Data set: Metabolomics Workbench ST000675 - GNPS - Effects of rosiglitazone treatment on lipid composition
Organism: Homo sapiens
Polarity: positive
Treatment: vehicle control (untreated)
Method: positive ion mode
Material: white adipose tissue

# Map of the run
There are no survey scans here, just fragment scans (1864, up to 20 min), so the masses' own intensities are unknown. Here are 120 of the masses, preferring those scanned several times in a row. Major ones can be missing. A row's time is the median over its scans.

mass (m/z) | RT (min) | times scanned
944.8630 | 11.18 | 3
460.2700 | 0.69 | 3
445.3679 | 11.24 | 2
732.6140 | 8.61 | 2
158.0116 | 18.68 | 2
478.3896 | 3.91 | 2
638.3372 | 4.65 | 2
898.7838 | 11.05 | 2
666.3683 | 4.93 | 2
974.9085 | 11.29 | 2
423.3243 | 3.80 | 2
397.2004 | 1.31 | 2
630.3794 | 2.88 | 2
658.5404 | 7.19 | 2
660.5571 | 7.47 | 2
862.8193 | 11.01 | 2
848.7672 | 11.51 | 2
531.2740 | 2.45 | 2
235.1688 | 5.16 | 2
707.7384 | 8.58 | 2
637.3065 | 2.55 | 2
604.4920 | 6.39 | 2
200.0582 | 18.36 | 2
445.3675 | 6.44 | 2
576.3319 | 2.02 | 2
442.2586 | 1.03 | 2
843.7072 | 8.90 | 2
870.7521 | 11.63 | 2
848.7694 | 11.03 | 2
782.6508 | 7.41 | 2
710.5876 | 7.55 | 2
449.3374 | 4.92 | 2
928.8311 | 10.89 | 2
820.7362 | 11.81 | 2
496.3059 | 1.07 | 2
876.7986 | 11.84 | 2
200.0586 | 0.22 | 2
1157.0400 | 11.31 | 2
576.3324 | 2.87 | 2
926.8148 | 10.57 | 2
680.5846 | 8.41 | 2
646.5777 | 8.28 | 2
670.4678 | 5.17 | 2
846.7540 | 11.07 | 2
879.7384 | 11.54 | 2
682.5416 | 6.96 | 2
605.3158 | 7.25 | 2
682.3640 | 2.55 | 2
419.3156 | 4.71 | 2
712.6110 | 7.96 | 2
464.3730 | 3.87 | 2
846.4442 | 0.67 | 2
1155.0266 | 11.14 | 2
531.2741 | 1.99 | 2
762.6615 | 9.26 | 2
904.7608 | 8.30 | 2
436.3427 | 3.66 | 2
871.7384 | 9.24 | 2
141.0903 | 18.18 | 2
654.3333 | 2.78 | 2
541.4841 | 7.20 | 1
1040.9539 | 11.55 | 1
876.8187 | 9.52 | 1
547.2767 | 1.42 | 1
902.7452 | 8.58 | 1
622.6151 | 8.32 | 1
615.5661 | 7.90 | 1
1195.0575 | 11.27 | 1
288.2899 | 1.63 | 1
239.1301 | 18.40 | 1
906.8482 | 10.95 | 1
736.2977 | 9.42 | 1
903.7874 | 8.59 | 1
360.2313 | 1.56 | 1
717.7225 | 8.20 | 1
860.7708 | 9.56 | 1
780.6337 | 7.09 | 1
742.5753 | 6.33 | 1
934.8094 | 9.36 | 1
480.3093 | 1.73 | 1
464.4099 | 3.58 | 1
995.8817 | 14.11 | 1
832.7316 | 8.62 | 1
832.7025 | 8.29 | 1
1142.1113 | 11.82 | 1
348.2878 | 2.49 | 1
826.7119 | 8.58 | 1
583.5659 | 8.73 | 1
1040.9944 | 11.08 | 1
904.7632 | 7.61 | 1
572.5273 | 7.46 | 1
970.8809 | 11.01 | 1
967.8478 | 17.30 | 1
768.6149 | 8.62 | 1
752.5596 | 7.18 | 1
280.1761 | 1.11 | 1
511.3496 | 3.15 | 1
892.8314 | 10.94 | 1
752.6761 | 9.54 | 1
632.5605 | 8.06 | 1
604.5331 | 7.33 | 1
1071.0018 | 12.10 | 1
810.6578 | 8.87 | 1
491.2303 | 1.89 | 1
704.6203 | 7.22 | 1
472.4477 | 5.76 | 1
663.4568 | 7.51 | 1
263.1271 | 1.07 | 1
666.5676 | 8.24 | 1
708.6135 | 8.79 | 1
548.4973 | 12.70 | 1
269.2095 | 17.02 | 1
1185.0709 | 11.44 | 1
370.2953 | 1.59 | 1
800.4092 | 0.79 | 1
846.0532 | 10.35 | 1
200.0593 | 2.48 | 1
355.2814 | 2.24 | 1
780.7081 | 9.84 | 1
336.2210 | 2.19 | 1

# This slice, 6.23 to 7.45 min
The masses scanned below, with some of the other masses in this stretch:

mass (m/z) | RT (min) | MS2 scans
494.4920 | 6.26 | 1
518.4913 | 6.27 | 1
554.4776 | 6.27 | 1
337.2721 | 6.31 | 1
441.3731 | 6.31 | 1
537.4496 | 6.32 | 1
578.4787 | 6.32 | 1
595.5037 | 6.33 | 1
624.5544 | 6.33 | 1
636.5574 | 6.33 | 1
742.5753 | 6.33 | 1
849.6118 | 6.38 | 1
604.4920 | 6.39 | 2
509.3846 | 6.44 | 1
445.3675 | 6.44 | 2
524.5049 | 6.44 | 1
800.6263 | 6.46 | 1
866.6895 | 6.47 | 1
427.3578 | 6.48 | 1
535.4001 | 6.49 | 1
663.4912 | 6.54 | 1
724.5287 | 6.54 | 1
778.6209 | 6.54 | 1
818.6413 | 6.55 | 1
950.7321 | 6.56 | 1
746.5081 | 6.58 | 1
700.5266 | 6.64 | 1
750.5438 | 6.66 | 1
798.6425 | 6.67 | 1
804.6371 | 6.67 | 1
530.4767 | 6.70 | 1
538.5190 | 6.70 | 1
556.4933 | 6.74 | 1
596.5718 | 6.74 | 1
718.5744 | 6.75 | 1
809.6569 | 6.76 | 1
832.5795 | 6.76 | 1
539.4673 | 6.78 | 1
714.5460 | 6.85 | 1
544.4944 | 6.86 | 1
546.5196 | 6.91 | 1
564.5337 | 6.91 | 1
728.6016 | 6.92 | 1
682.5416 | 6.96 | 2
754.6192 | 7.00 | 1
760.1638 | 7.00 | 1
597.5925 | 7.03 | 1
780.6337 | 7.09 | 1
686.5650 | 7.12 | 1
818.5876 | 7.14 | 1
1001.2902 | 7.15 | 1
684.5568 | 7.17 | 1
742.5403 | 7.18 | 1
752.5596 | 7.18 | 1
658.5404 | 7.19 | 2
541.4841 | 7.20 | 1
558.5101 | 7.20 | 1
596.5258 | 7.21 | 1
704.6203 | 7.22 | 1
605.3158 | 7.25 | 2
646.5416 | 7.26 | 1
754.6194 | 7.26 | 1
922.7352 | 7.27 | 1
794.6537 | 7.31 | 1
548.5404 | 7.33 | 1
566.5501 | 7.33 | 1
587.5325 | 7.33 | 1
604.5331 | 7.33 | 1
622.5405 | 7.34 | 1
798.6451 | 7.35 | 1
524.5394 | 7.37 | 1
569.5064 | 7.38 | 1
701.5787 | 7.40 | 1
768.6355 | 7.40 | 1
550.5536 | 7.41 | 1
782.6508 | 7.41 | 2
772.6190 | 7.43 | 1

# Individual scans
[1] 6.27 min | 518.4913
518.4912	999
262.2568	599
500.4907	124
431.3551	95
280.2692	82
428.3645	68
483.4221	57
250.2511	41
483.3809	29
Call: Best ion formula, uncertain: C34H64NO2+. This scan alone may not settle the call.

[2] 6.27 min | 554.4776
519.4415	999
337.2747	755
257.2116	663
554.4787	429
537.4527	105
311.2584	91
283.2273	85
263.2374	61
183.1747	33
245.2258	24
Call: diacylglycerol; DG 12:0_18:2; C33H60O5; [M+NH4]+.
Peak formulas, by exact mass: 257.2116: C15H29O3+; 263.2374: C18H31O+; 283.2273: C17H31O3+; 311.2584: C19H35O3+; 337.2747: C21H37O3+; 519.4415: C33H59O4+; 537.4527: C33H61O5+; 554.4787: C33H64NO5+ precursor

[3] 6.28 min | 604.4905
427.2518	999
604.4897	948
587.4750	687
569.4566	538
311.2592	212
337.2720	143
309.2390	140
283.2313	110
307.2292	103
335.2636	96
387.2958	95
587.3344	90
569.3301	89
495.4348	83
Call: Ion formula C37H66NO5+; adduct and structure open.

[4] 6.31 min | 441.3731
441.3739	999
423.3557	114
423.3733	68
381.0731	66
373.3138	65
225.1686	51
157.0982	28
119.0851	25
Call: Best ion formula, uncertain: C30H49O2+. This scan alone may not settle the call.

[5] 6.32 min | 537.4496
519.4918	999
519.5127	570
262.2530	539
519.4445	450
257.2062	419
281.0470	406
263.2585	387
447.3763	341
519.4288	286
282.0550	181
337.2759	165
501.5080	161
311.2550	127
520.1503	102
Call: Appears at about the same time as scan 2, and together they fit one molecule, C33H60O5, as [M+NH4]+ there and [M+H]+ here. So this ion is probably C33H61O5+.

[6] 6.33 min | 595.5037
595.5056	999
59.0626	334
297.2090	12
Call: Best ion formula, uncertain: C35H67N2O5+. This ion alone may not settle the call.

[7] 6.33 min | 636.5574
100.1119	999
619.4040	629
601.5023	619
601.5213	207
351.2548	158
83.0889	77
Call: Mass differences fit H2O + NH3 to 601.5213. Small ions: 100.1119 C6H14N+.

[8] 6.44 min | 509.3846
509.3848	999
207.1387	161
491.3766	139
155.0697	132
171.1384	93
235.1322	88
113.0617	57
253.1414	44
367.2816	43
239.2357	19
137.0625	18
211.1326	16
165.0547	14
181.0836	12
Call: Best ion formula, uncertain: C30H53O6+. (p = 0.62).
Peak formulas, by exact mass: 155.0697: C8H11O3+; 165.0547: C9H9O3+; 171.1384: C10H19O2+; 207.1387: C13H19O2+; 211.1326: C12H19O3+; 235.1322: C14H19O3+; 239.2357: C16H31O+; 491.3766: C30H51O5+; 509.3848: C30H53O6+ precursor

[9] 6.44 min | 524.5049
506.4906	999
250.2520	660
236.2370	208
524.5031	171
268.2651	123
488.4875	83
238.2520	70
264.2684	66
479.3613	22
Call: A weak lead: Cer 33:1;O2, C33H65NO3, [M+H]+. (p = 0.52).
Peak formulas, by exact mass: 236.2370: C16H30N+; 238.2520: C16H32N+; 250.2520: C17H32N+; 264.2684: C18H34N+; 268.2651: C17H34NO+; 506.4906: C33H64NO2+; 524.5031: C33H66NO3+ precursor

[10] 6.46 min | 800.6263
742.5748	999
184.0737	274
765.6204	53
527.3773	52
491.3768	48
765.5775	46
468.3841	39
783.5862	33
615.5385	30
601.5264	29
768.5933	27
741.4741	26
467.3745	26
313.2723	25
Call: A weak lead: SM 39:4;O3, C44H83N2O7P, [M+NH4]+. This scan alone may not settle the call. (p = 0.70).
Peak formulas, by exact mass: 184.0737: C5H15NO4P+; 742.5748: C42H81NO7P+

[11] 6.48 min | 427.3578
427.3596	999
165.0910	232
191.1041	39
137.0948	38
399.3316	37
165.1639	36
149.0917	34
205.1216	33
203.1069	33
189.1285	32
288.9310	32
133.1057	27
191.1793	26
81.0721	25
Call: Likely formula C29H46O2 ([M+H]+, ion C29H47O2+). (p = 0.86). Class: Prenol lipids.
Peak formulas, by exact mass: 165.0910: C10H13O2+; 165.1639: C12H21+; 189.1285: C13H17O+; 191.1793: C14H23+; 203.1069: C13H15O2+; 205.1216: C13H17O2+; 427.3596: C29H47O2+ precursor
Possible structures for C29H46O2 [M+H]+ (probability): 0.34 CC(C)=CCCC(C)=CCCC(C)CCCC1(C)CCc2c(C)c(O)c(C)c(C)c2O1; 0.16 Cc1c(C)c2c(c(C)c1O)CCC(C)(CCCC(C)CC=CC(C)C=CCC(C)C)O2; 0.06 C=CC(C(C)CCC=C(C)CCCC(C)C)C1(C)CCc2c(C)c(O)c(C)c(C)c2O1; 0.44 something else

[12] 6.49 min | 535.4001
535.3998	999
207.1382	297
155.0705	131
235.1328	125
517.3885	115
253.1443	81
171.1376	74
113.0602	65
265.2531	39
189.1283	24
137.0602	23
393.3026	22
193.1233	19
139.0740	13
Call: Likely formula C32H54O6 ([M+H]+, ion C32H55O6+). This scan alone may not settle the call. (p = 0.82).
Peak formulas, by exact mass: 113.0602: C6H9O2+; 137.0602: C8H9O2+; 155.0705: C8H11O3+; 171.1376: C10H19O2+; 189.1283: C13H17O+; 193.1233: C12H17O2+; 207.1382: C13H19O2+; 235.1328: C14H19O3+; 253.1443: C14H21O4+; 265.2531: C18H33O+; 393.3026: C24H41O4+; 517.3885: C32H53O5+; 535.3998: C32H55O6+ precursor

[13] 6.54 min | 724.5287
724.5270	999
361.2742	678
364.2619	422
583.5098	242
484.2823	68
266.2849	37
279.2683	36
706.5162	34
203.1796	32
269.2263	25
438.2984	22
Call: A weak lead: PE O-36:5, C41H74NO7P, [M+H]+. (p = 0.59).
Peak formulas, by exact mass: 203.1796: C15H23+; 266.2849: C18H36N+; 279.2683: C19H35O+; 361.2742: C23H37O3+; 484.2823: C25H43NO6P+; 583.5098: C39H67O3+; 706.5162: C41H73NO6P+; 724.5270: C41H75NO7P+ precursor

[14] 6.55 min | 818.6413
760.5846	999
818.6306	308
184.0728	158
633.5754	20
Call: Best ion formula, uncertain: C44H89N3O8P+. This ion alone may not settle the call. (p = 0.50).
Peak formulas, by exact mass: 760.5846: C42H83NO8P+; 818.6306: C44H89N3O8P+ precursor

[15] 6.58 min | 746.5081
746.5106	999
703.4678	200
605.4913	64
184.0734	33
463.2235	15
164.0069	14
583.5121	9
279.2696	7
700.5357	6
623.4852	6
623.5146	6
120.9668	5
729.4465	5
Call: Elutes with scan 13, and together they fit one molecule, C41H74NO7P, as [M+H]+ there and [M+Na]+ here. So this ion is probably C41H74NNaO7P+.
Peak formulas, by exact mass: 463.2235: C23H37NaO6P+; 583.5121: C39H67O3+; 703.4678: C39H69NaO7P+; 746.5106: C41H74NNaO7P+ precursor

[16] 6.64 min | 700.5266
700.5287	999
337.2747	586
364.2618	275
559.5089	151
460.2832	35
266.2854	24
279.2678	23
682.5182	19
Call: A weak lead: PE O-34:3, C39H74NO7P, [M+H]+. (p = 0.58).
Peak formulas, by exact mass: 266.2854: C18H36N+; 337.2747: C21H37O3+; 460.2832: C23H43NO6P+; 559.5089: C37H67O3+; 700.5287: C39H75NO7P+ precursor

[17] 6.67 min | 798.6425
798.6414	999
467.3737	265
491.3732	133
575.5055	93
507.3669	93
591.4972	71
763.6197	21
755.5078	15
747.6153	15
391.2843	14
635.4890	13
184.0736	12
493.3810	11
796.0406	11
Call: Best ion formula, uncertain: C46H88NO9+. (p = 0.59).
Peak formulas, by exact mass: 391.2843: C24H39O4+; 467.3737: C28H51O5+; 575.5055: C37H67O4+; 591.4972: C37H67O5+; 798.6414: C46H88NO9+ precursor

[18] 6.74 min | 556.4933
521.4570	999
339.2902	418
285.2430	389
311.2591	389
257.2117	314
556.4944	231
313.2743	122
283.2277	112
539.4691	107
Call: Lipid: DG 30:1 (C33H62O5, [M+NH4]+).
Peak formulas, by exact mass: 257.2117: C15H29O3+; 283.2277: C17H31O3+; 285.2430: C17H33O3+; 311.2591: C19H35O3+; 313.2743: C19H37O3+; 339.2902: C21H39O3+; 521.4570: C33H61O4+; 539.4691: C33H63O5+; 556.4944: C33H66NO5+ precursor

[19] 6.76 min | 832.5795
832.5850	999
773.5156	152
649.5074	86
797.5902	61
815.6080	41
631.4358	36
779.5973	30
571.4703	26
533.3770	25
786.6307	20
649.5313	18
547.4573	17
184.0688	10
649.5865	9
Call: Best ion formula, uncertain: C46H84NNaO8P+. (p = 0.78). Class: Glycerophospholipids. This scan alone may not settle the call.
Peak formulas, by exact mass: 779.5973: C46H84O7P+; 832.5850: C46H84NNaO8P+ precursor

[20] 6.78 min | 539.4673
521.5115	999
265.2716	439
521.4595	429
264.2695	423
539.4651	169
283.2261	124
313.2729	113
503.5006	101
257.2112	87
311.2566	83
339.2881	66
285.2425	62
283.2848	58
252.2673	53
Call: Comes out with scan 18, and together they fit one molecule, C33H62O5, as [M+NH4]+ there and [M+H]+ here. The ion is then C33H63O5+.

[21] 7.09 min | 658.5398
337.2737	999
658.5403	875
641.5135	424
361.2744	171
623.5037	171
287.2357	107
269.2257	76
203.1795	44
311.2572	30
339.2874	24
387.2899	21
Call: diacylglycerol; DG 18:2_20:4; C41H68O5; [M+NH4]+.
Peak formulas, by exact mass: 203.1795: C15H23+; 269.2257: C20H29+; 287.2357: C20H31O+; 337.2737: C21H37O3+; 361.2744: C23H37O3+; 623.5037: C41H67O4+; 641.5135: C41H69O5+; 658.5403: C41H72NO5+ precursor

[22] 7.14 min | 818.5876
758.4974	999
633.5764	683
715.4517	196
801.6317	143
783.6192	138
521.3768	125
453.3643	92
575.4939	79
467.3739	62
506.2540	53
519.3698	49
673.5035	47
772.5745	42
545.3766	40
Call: Level 3: PS 38:1 | C44H84NO10P | [M+H]+.
Peak formulas, by exact mass: 467.3739: C28H51O5+; 506.2540: C23H41NO9P+

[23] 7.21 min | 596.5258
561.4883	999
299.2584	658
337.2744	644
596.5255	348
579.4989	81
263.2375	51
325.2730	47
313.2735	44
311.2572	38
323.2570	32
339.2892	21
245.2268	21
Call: Level 3: DG 15:0_18:2 | C36H66O5 | [M+NH4]+.
Peak formulas, by exact mass: 263.2375: C18H31O+; 299.2584: C18H35O3+; 313.2735: C19H37O3+; 325.2730: C20H37O3+; 337.2744: C21H37O3+; 561.4883: C36H65O4+; 579.4989: C36H67O5+; 596.5255: C36H70NO5+ precursor

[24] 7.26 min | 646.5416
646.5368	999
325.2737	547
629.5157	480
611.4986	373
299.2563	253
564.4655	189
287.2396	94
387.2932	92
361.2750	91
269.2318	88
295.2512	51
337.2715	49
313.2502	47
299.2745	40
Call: Level 4: C40H72NO5+.
Peak formulas, by exact mass: 299.2563: C18H35O3+; 299.2745: C22H35+; 325.2737: C20H37O3+; 337.2715: C21H37O3+; 361.2750: C23H37O3+; 564.4655: C34H62NO5+; 629.5157: C40H69O5+; 646.5368: C40H72NO5+ precursor

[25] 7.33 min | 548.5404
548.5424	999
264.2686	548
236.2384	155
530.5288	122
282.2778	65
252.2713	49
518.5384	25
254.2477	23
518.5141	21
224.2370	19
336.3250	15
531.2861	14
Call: Ion formula C36H70NO2+; adduct and structure open. (p = 1.00).
Peak formulas, by exact mass: 236.2384: C16H30N+; 254.2477: C16H32NO+; 264.2686: C18H34N+; 282.2778: C18H36NO+; 530.5288: C36H68NO+; 548.5424: C36H70NO2+ precursor

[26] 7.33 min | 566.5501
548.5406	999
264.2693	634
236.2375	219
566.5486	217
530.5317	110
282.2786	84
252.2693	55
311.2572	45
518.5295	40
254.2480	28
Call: Fragments are those of a ceramide. Mass fits Cer 36:1;O2, C36H71NO3, as [M+H]+.
Peak formulas, by exact mass: 236.2375: C16H30N+; 252.2693: C17H34N+; 264.2693: C18H34N+; 282.2786: C18H36NO+; 311.2572: C19H35O3+; 518.5295: C35H68NO+; 530.5317: C36H68NO+; 548.5406: C36H70NO2+; 566.5486: C36H72NO3+ precursor

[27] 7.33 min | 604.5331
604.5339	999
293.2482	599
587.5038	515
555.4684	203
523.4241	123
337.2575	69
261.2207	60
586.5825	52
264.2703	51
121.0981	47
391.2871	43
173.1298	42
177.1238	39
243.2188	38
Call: Likely formula C38H66O4 ([M+NH4]+, ion C38H70NO4+). (p = 0.77).
Peak formulas, by exact mass: 261.2207: C18H29O+; 264.2703: C18H34N+; 293.2482: C19H33O2+; 391.2871: C24H39O4+; 587.5038: C38H67O4+; 604.5339: C38H70NO4+ precursor
Possible structures for C38H66O4 [M+NH4]+ (probability): 0.12 CCCCCC(C=CC=CCCCCCCCC(=O)OC)C(C=CC=CCCCCCCCC(=O)OC)CCCCC (in silico); 0.88 something else

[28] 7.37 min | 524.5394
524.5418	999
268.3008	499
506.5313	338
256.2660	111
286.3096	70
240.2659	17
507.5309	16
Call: Likely formula C34H69NO2 ([M+H]+, ion C34H70NO2+). (p = 0.99).
Peak formulas, by exact mass: 268.3008: C18H38N+; 286.3096: C18H40NO+; 506.5313: C34H68NO+; 524.5418: C34H70NO2+ precursor

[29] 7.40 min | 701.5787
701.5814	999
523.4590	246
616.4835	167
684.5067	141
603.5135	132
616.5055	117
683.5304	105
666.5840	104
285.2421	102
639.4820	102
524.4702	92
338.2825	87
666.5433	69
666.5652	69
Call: Best ion formula, uncertain: C43H77N2O5+. This ion alone may not settle the call. (p = 0.72).
Peak formulas, by exact mass: 285.2421: C17H33O3+; 338.2825: C24H36N+; 616.4835: C37H64N2O5+•; 666.5433: C43H72NO4+; 666.5652: C43H74N2O3+•; 701.5814: C43H77N2O5+ precursor

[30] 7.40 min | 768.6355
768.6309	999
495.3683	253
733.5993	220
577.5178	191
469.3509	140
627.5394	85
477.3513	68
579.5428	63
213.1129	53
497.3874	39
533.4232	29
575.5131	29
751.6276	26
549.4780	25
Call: Ion formula C45H86NO8+; adduct and structure open. (p = 0.91).
Peak formulas, by exact mass: 213.1129: C11H17O4+; 469.3509: C27H49O6+; 495.3683: C29H51O6+; 497.3874: C29H53O6+; 577.5178: C37H69O4+; 733.5993: C45H81O7+; 751.6276: C45H85NO7+•; 768.6309: C45H86NO8+ precursor

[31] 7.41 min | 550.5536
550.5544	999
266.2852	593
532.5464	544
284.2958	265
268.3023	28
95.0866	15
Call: Ion formula C36H72NO2+; adduct and structure open. (p = 1.00).
Peak formulas, by exact mass: 266.2852: C18H36N+; 284.2958: C18H38NO+; 532.5464: C36H70NO+; 550.5544: C36H72NO2+ precursor

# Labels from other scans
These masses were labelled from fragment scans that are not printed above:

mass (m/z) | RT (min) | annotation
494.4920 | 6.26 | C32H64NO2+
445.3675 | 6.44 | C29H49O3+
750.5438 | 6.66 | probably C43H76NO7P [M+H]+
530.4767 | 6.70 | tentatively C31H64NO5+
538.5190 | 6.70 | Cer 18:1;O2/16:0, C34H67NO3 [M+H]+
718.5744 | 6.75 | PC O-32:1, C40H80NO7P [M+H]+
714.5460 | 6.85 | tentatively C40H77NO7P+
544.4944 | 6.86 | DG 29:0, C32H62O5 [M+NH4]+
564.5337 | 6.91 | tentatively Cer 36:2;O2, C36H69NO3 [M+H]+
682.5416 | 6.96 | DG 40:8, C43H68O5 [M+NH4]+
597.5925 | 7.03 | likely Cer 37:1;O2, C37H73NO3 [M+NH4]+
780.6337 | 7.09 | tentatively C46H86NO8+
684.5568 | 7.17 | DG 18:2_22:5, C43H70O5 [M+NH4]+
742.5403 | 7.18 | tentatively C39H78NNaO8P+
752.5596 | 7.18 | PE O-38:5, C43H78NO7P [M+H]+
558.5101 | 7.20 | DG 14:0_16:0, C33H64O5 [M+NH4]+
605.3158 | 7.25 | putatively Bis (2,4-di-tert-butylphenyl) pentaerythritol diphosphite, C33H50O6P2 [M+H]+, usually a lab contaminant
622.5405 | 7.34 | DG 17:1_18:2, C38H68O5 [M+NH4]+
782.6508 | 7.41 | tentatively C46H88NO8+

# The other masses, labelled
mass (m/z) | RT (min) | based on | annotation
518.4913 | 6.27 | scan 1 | tentatively C34H64NO2+
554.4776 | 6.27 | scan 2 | DG 12:0_18:2, C33H60O5 [M+NH4]+
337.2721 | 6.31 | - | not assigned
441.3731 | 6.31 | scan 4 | tentatively C30H49O2+
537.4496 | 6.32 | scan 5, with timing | probably [M+H]+ of the molecule that gives 554.4776 (DG 12:0_18:2)
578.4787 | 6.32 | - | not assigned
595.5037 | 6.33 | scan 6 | tentatively C35H67N2O5+
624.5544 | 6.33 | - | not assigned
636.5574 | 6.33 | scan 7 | not assigned
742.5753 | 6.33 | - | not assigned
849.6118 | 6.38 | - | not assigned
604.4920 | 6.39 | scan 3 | probably C37H66NO5+
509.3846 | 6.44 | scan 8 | tentatively C30H53O6+
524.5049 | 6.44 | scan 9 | tentatively Cer 33:1;O2, C33H65NO3 [M+H]+
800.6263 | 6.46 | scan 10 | tentatively SM 39:4;O3, C44H83N2O7P [M+NH4]+
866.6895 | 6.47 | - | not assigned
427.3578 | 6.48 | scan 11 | probably C29H46O2 [M+H]+
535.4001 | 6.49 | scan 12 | probably C32H54O6 [M+H]+
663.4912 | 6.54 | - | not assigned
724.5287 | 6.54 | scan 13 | tentatively PE O-36:5, C41H74NO7P [M+H]+
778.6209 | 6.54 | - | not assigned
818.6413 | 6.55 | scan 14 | tentatively C44H89N3O8P+
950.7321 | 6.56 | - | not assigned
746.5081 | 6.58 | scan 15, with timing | probably [M+Na]+ of the molecule that gives 724.5287 (tentatively PE O-36:5)
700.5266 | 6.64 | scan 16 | tentatively PE O-34:3, C39H74NO7P [M+H]+
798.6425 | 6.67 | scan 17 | tentatively C46H88NO9+
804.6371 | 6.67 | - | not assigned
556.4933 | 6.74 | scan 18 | DG 30:1, C33H62O5 [M+NH4]+
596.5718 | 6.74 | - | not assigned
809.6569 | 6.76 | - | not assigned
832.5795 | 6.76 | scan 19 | tentatively C46H84NNaO8P+
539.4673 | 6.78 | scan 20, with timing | probably [M+H]+ of the molecule that gives 556.4933 (DG 30:1)
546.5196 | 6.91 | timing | probably [M+H-H2O]+ of the molecule that gives 564.5337 (tentatively Cer 36:2;O2)
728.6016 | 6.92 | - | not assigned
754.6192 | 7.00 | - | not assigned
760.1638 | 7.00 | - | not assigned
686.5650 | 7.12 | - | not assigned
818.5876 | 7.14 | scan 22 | PS 38:1, C44H84NO10P [M+H]+
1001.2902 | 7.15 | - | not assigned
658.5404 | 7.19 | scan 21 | DG 18:2_20:4, C41H68O5 [M+NH4]+
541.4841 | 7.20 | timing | probably [M+H]+ of the molecule that gives 558.5101 (DG 14:0_16:0)
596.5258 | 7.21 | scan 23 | DG 15:0_18:2, C36H66O5 [M+NH4]+
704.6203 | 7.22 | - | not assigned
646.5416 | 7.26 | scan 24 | C40H72NO5+
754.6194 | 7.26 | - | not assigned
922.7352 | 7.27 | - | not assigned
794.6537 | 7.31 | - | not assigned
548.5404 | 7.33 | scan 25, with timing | probably [M+H-H2O]+ of the molecule that gives 566.5501 (Cer 36:1;O2)
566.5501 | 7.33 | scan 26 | Cer 36:1;O2, C36H71NO3 [M+H]+
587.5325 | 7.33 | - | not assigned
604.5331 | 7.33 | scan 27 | probably C38H66O4 [M+NH4]+
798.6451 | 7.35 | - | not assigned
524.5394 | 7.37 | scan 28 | probably C34H69NO2 [M+H]+
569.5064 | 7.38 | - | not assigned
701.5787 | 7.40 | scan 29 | tentatively C43H77N2O5+
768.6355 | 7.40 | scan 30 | C45H86NO8+
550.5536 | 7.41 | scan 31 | C36H72NO2+
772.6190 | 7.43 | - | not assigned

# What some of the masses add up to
- At 6.27 min, 2 masses probably come from one molecule, DG 12:0_18:2 (C33H60O5): 554.4776 [M+NH4]+ and 537.4496 [M+H]+.
- At 6.54 min, 2 masses probably come from one molecule, tentatively PE O-36:5 (C41H74NO7P): 724.5287 [M+H]+ and 746.5081 [M+Na]+.
- At 6.74 min, 2 masses probably come from one molecule, DG 30:1 (C33H62O5): 556.4933 [M+NH4]+ and 539.4673 [M+H]+.
- At 6.91 min, 2 masses probably come from one molecule, tentatively Cer 36:2;O2 (C36H69NO3): 564.5337 [M+H]+ and 546.5196 [M+H-H2O]+.
- At 7.20 min, 2 masses probably come from one molecule, DG 14:0_16:0 (C33H64O5): 558.5101 [M+NH4]+ and 541.4841 [M+H]+.
- At 7.33 min, 2 masses probably come from one molecule, Cer 36:1;O2 (C36H71NO3): 566.5501 [M+H]+ and 548.5404 [M+H-H2O]+.